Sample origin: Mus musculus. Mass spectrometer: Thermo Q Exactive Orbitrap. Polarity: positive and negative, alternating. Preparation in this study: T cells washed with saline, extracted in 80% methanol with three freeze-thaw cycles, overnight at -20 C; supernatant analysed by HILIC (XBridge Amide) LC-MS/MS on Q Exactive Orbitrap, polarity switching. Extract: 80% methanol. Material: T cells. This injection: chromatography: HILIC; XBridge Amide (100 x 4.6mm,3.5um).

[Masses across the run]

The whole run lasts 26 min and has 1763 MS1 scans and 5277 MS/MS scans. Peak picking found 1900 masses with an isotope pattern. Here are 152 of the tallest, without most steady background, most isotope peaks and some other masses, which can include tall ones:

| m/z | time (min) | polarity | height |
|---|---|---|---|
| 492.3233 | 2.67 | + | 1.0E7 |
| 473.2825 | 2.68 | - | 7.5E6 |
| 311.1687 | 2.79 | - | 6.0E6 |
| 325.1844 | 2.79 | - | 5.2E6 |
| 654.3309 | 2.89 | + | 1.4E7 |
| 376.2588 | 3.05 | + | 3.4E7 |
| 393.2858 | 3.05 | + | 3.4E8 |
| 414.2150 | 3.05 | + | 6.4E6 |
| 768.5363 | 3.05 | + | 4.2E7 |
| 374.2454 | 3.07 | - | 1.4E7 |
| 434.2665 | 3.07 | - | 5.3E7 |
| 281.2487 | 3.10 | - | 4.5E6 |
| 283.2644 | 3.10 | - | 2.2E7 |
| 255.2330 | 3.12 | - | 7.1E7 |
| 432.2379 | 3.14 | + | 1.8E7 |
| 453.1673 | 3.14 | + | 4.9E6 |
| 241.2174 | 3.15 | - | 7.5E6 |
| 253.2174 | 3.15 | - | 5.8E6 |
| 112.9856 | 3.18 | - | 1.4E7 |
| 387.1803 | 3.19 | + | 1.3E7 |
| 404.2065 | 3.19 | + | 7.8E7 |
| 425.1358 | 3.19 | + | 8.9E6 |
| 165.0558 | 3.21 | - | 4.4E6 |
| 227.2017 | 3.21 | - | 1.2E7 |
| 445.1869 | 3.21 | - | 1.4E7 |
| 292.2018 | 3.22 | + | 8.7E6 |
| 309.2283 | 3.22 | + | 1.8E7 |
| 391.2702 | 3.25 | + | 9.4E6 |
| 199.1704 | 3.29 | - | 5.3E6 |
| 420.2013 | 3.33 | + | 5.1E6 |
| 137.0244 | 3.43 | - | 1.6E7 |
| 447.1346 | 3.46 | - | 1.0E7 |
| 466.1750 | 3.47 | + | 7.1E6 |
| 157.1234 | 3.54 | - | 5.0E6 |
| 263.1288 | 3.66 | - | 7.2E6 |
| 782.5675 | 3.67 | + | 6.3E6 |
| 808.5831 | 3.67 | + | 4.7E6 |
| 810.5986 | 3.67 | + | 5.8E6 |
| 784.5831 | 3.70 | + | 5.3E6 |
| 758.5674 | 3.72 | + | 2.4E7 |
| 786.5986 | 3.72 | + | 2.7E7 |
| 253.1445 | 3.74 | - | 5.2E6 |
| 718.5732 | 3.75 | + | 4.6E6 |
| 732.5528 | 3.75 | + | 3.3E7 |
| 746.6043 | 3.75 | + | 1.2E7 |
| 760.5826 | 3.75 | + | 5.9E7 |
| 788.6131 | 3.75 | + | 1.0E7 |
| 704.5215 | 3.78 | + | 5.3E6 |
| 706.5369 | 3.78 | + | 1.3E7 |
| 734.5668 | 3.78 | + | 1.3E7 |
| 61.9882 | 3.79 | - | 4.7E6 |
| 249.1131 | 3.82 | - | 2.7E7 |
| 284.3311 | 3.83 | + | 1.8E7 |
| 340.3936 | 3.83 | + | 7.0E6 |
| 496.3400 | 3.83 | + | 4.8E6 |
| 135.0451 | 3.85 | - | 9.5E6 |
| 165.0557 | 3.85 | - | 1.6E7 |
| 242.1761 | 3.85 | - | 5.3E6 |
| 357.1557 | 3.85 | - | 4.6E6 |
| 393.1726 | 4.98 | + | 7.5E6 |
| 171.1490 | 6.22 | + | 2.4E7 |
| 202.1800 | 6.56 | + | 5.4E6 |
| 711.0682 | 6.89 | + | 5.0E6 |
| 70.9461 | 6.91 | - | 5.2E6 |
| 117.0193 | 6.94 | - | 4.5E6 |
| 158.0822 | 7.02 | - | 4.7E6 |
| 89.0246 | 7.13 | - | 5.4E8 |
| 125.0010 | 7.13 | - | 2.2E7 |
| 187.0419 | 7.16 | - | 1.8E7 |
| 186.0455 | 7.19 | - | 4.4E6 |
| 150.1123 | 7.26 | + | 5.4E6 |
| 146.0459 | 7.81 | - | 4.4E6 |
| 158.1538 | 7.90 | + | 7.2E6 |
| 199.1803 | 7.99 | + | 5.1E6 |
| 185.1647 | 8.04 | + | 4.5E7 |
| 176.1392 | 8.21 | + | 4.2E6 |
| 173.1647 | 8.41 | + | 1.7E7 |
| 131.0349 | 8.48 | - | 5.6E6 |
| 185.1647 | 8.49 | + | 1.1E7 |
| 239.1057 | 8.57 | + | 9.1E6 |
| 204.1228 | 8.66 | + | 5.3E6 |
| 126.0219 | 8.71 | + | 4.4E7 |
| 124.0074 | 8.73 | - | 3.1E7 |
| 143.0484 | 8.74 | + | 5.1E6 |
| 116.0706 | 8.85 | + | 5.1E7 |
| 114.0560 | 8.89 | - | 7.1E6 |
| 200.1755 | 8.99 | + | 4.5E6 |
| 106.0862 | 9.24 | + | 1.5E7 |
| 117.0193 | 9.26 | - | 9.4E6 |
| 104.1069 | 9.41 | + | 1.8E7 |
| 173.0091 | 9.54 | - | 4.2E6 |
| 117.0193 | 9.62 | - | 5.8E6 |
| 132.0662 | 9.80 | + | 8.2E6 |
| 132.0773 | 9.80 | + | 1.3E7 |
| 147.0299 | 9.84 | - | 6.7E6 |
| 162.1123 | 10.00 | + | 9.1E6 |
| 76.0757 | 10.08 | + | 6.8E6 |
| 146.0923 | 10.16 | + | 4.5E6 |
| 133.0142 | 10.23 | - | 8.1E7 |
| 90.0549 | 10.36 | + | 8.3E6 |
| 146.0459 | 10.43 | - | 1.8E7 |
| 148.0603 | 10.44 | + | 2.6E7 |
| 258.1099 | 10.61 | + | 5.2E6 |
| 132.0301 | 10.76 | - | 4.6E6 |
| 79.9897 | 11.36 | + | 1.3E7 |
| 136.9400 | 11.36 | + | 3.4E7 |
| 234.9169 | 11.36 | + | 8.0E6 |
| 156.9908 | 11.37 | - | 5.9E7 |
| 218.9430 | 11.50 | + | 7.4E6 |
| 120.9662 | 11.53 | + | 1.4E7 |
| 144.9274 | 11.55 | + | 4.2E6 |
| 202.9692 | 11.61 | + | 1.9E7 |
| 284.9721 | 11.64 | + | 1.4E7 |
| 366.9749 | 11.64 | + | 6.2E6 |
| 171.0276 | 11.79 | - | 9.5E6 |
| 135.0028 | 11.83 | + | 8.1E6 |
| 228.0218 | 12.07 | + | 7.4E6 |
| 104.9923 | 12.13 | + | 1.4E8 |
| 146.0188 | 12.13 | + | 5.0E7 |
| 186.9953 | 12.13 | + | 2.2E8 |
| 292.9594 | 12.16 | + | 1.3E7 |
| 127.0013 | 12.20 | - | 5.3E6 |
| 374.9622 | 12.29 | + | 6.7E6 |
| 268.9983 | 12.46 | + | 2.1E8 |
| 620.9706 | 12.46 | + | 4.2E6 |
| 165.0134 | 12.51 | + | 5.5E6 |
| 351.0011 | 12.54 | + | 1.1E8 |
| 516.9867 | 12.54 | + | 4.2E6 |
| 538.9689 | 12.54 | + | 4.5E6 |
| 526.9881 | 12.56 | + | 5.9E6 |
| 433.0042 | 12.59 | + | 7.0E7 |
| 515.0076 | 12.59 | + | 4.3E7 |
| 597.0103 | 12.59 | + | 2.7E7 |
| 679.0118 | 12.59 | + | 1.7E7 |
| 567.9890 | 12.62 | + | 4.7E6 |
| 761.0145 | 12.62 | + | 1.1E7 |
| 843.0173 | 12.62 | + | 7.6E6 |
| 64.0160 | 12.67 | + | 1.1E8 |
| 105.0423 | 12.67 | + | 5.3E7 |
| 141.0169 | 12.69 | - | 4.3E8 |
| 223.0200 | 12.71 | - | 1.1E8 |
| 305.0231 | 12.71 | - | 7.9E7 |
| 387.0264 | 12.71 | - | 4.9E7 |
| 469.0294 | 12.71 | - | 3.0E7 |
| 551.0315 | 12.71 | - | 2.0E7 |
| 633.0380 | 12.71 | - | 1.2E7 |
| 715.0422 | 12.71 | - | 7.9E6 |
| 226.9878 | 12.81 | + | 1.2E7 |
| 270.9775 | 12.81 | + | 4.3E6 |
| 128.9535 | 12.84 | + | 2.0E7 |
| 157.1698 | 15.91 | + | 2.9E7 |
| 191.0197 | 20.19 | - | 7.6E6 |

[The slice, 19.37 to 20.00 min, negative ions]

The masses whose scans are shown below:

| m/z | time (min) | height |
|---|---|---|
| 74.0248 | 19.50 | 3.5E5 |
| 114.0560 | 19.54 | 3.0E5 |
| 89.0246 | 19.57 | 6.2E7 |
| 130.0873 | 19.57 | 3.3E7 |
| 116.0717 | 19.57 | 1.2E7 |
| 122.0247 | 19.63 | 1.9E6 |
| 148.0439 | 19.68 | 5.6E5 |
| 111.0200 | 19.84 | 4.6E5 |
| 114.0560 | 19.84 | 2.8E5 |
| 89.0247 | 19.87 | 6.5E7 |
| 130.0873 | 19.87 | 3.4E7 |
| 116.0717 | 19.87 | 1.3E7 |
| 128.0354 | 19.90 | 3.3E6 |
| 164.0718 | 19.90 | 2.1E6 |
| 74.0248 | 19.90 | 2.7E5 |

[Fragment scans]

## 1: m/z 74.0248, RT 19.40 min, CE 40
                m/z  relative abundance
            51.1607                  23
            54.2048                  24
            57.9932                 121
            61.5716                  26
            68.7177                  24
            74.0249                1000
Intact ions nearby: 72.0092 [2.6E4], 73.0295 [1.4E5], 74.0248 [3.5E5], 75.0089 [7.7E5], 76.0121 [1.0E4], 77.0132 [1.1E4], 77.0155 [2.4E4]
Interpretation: [M-H]- of C2H5NO2; best candidate, uncertain: Acetohydroxamic acid, CC(=O)NO. This scan alone may not settle the call. Estimated probability 0.69.
Chance of each structure for C2H5NO2 [M-H]-: Acetohydroxamic acid, CC(=O)NO 69% | none of these 31%
Assigned peaks: m/z 57.9932 CNO2- (CH4 lost) | m/z 74.0249 C2H4NO2- precursor

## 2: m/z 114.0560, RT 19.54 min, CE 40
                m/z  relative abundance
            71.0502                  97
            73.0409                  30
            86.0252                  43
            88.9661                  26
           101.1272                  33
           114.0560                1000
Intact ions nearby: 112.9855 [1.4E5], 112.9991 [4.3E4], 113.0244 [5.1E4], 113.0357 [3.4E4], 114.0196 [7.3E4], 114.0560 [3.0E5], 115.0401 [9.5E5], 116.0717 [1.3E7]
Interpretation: Likely formula C5H9NO2 ([M-H]-, ion C5H8NO2-). Estimated probability 0.89.
Assigned peaks: m/z 71.0502 C4H7O- (HNCO lost) | m/z 86.0252 C3H4NO2- (C2H4 lost) | m/z 114.0560 C5H8NO2- precursor

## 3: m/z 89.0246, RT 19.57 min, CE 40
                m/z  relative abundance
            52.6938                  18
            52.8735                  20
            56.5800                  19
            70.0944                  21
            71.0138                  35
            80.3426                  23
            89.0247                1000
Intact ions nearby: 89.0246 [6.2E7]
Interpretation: Composition C3H5O3-; not identified further. Possibly formed in the source.

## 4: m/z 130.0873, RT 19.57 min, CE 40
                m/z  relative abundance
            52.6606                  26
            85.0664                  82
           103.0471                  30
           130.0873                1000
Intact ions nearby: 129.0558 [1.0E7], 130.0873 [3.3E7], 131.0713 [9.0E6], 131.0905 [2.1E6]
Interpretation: Composition C6H12NO2-; not identified further. This scan alone may not settle the call. Estimated probability 0.96.
Assigned peaks: m/z 85.0664 C5H9O- (CH3NO lost) | m/z 130.0873 C6H12NO2- precursor

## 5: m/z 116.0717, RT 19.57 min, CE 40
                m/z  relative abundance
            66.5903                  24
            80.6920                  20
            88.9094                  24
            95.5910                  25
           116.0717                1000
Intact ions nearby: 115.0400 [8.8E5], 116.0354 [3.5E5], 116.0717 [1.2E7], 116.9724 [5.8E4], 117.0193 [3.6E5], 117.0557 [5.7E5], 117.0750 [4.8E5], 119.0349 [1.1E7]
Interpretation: Composition C5H10NO2-; not identified further. This scan alone may not settle the call.

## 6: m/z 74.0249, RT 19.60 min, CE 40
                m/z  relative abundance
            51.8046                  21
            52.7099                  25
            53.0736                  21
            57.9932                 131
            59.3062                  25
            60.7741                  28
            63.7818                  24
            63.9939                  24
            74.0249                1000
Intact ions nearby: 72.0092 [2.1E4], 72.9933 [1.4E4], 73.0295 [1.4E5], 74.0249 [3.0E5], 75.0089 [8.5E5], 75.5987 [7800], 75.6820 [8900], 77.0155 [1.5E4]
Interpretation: Likely formula C2H5NO2 ([M-H]-, ion C2H4NO2-).

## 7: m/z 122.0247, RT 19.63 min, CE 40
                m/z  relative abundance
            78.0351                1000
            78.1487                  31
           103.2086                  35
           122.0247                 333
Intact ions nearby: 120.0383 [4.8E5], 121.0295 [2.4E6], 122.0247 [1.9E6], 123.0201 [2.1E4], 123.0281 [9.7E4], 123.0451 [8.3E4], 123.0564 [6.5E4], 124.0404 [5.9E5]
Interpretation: Likely formula C6H5NO2 ([M-H]-, ion C6H4NO2-). This scan alone may not settle the call. Estimated probability 0.92.
Chance of each structure for C6H5NO2 [M-H]-: nicotinic acid, O=C(O)c1cccnc1 32% | Isonicotinic acid, O=C(O)c1ccncc1 9% | none of these 59%
Assigned peaks: m/z 78.0351 C5H4N- (CO2 lost) | m/z 122.0247 C6H4NO2- precursor

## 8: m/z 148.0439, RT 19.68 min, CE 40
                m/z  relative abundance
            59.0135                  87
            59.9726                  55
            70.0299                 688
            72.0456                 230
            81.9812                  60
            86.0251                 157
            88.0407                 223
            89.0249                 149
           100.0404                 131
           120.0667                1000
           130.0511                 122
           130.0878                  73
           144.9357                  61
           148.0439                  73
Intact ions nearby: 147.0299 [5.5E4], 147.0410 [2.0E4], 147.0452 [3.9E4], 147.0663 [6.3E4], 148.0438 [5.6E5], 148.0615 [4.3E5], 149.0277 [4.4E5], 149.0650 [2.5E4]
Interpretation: Composition C5H10NO2S-; not identified further. Estimated probability 0.94.
Assigned peaks: m/z 59.0135 C2H3O2- (C3H7NS lost) | m/z 70.0299 C3H4NO- (C2H6OS lost) | m/z 72.0456 C3H6NO- (C2H4OS lost) | m/z 86.0251 C3H4NO2- (C2H6S lost) | m/z 88.0407 C3H6NO2- (C2H4S lost) | m/z 100.0404 C4H6NO2- (CH4S lost) | m/z 148.0439 C5H10NO2S- precursor

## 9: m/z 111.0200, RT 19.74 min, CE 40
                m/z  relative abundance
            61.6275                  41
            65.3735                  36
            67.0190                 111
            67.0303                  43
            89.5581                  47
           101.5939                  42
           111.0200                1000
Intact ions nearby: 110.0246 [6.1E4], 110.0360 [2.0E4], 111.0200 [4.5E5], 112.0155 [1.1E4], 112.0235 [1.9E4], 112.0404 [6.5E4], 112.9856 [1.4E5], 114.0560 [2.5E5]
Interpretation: Composition C4H3N2O2-; not identified further.

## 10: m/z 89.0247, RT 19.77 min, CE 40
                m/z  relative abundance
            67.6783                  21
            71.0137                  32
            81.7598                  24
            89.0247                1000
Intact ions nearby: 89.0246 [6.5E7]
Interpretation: Tentative composition C3H5O3-. This scan alone may not settle the call.

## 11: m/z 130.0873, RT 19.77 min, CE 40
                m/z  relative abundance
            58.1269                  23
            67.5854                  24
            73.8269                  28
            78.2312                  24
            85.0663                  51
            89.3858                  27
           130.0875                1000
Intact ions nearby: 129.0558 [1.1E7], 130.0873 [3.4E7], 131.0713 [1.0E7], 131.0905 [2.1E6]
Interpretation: Composition C6H12NO2-; not identified further. This scan alone may not settle the call.

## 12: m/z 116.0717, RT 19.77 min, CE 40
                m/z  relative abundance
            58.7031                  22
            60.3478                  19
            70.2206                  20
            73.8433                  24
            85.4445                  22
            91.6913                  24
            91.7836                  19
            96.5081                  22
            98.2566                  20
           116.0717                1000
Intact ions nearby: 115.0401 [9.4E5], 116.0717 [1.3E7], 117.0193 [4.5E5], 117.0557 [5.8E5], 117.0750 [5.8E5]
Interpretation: Composition C5H10NO2-; not identified further. This scan alone may not settle the call.

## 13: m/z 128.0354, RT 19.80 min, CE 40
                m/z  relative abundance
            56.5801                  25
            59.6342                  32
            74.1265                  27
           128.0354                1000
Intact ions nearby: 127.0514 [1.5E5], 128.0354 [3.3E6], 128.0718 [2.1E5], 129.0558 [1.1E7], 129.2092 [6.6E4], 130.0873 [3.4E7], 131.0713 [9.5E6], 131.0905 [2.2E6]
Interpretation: Composition C5H6NO3-; not identified further. This scan alone may not settle the call.

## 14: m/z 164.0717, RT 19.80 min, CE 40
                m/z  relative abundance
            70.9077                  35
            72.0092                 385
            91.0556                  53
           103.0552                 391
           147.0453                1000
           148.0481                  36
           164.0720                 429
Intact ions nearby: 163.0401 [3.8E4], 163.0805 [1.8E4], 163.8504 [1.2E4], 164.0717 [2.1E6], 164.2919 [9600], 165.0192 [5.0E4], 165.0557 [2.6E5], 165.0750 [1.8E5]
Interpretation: [M-H]- of C9H11NO2, probably Phenylalanine, NC(Cc1ccccc1)C(=O)O. Estimated probability 0.74. Likely class: Carboxylic acids and derivatives.
Chance of each structure for C9H11NO2 [M-H]-: Phenylalanine, NC(Cc1ccccc1)C(=O)O 74% | none of these 26%
Assigned peaks: m/z 72.0092 C2H2NO2- (C7H8 lost) | m/z 91.0556 C7H7- (C2H3NO2 lost) | m/z 103.0552 C8H7- (CH3NO2 lost) | m/z 147.0453 C9H7O2- (NH3 lost) | m/z 164.0720 C9H10NO2- precursor

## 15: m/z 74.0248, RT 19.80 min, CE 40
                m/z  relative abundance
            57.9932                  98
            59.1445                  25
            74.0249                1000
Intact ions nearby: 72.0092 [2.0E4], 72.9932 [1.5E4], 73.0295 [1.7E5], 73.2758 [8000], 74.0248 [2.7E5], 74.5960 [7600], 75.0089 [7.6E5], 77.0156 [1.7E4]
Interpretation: [M-H]- of C2H5NO2; best candidate, uncertain: Acetohydroxamic acid, CC(=O)NO. Estimated probability 0.69. Likely class: Carboxylic acids and derivatives. This scan alone may not settle the call.
Chance of each structure for C2H5NO2 [M-H]-: Acetohydroxamic acid, CC(=O)NO 69% | Glycine, NCC(=O)O 3% | none of these 28%
Assigned peaks: m/z 57.9932 CNO2- (CH4 lost) | m/z 74.0249 C2H4NO2- precursor

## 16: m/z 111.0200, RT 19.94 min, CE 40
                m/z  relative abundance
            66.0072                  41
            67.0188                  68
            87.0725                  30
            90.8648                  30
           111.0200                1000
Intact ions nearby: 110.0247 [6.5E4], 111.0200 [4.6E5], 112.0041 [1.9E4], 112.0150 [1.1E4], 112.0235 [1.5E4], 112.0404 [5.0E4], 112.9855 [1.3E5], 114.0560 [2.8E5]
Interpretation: Composition C4H3N2O2-; not identified further.

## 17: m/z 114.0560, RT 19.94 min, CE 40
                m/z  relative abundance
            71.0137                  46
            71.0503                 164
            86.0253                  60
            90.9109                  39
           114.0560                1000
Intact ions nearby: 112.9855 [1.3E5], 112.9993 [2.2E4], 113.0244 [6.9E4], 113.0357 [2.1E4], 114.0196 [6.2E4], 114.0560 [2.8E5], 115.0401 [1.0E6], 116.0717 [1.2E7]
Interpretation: Likely formula C5H9NO2 ([M-H]-, ion C5H8NO2-). Estimated probability 0.88.
Assigned peaks: m/z 71.0137 C3H3O2- (C2H5N lost) | m/z 71.0503 C4H7O- (HNCO lost) | m/z 86.0253 C3H4NO2- (C2H4 lost) | m/z 114.0560 C5H8NO2- precursor

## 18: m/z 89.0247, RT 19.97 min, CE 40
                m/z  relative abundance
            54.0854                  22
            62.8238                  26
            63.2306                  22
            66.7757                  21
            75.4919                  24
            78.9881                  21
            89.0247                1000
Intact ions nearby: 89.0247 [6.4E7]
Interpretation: Tentative composition C3H5O3-. This scan alone may not settle the call.

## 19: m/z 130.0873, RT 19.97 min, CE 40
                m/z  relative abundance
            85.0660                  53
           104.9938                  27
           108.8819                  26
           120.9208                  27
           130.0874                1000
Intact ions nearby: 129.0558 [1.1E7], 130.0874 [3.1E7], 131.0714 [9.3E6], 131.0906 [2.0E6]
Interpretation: Composition C6H12NO2-; not identified further.

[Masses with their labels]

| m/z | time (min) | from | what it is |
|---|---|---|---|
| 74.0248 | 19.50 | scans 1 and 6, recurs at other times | tentatively Acetohydroxamic acid, C2H5NO2 [M-H]- (perhaps background, or a peak's tail) |
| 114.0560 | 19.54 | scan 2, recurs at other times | probably C5H9NO2 [M-H]- (perhaps background, or a peak's tail) |
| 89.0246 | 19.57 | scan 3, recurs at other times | probably C3H5O3- (perhaps background, or a peak's tail) |
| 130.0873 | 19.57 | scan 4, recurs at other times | probably C6H12NO2- (perhaps background, or a peak's tail) |
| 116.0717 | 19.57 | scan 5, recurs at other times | probably C5H10NO2- (perhaps background, or a peak's tail) |
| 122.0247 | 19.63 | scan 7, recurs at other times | probably C6H5NO2 [M-H]- (perhaps background, or a peak's tail) |
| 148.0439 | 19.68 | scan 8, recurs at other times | C5H10NO2S- (perhaps background, or a peak's tail) |
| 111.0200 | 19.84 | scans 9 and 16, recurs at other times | probably C4H3N2O2- (perhaps background, or a peak's tail) |
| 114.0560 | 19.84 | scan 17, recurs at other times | probably C5H9NO2 [M-H]- (perhaps background, or a peak's tail) |
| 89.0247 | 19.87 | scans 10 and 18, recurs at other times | tentatively C3H5O3- (perhaps background, or a peak's tail) |
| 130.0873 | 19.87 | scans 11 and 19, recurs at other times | probably C6H12NO2- (perhaps background, or a peak's tail) |
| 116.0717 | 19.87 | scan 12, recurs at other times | probably C5H10NO2- (perhaps background, or a peak's tail) |
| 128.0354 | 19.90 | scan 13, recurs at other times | probably C5H6NO3- (perhaps background, or a peak's tail) |
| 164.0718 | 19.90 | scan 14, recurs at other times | likely Phenylalanine, C9H11NO2 [M-H]- (perhaps background, or a peak's tail) |
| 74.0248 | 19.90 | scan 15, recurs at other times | tentatively Acetohydroxamic acid, C2H5NO2 [M-H]- (perhaps background, or a peak's tail) |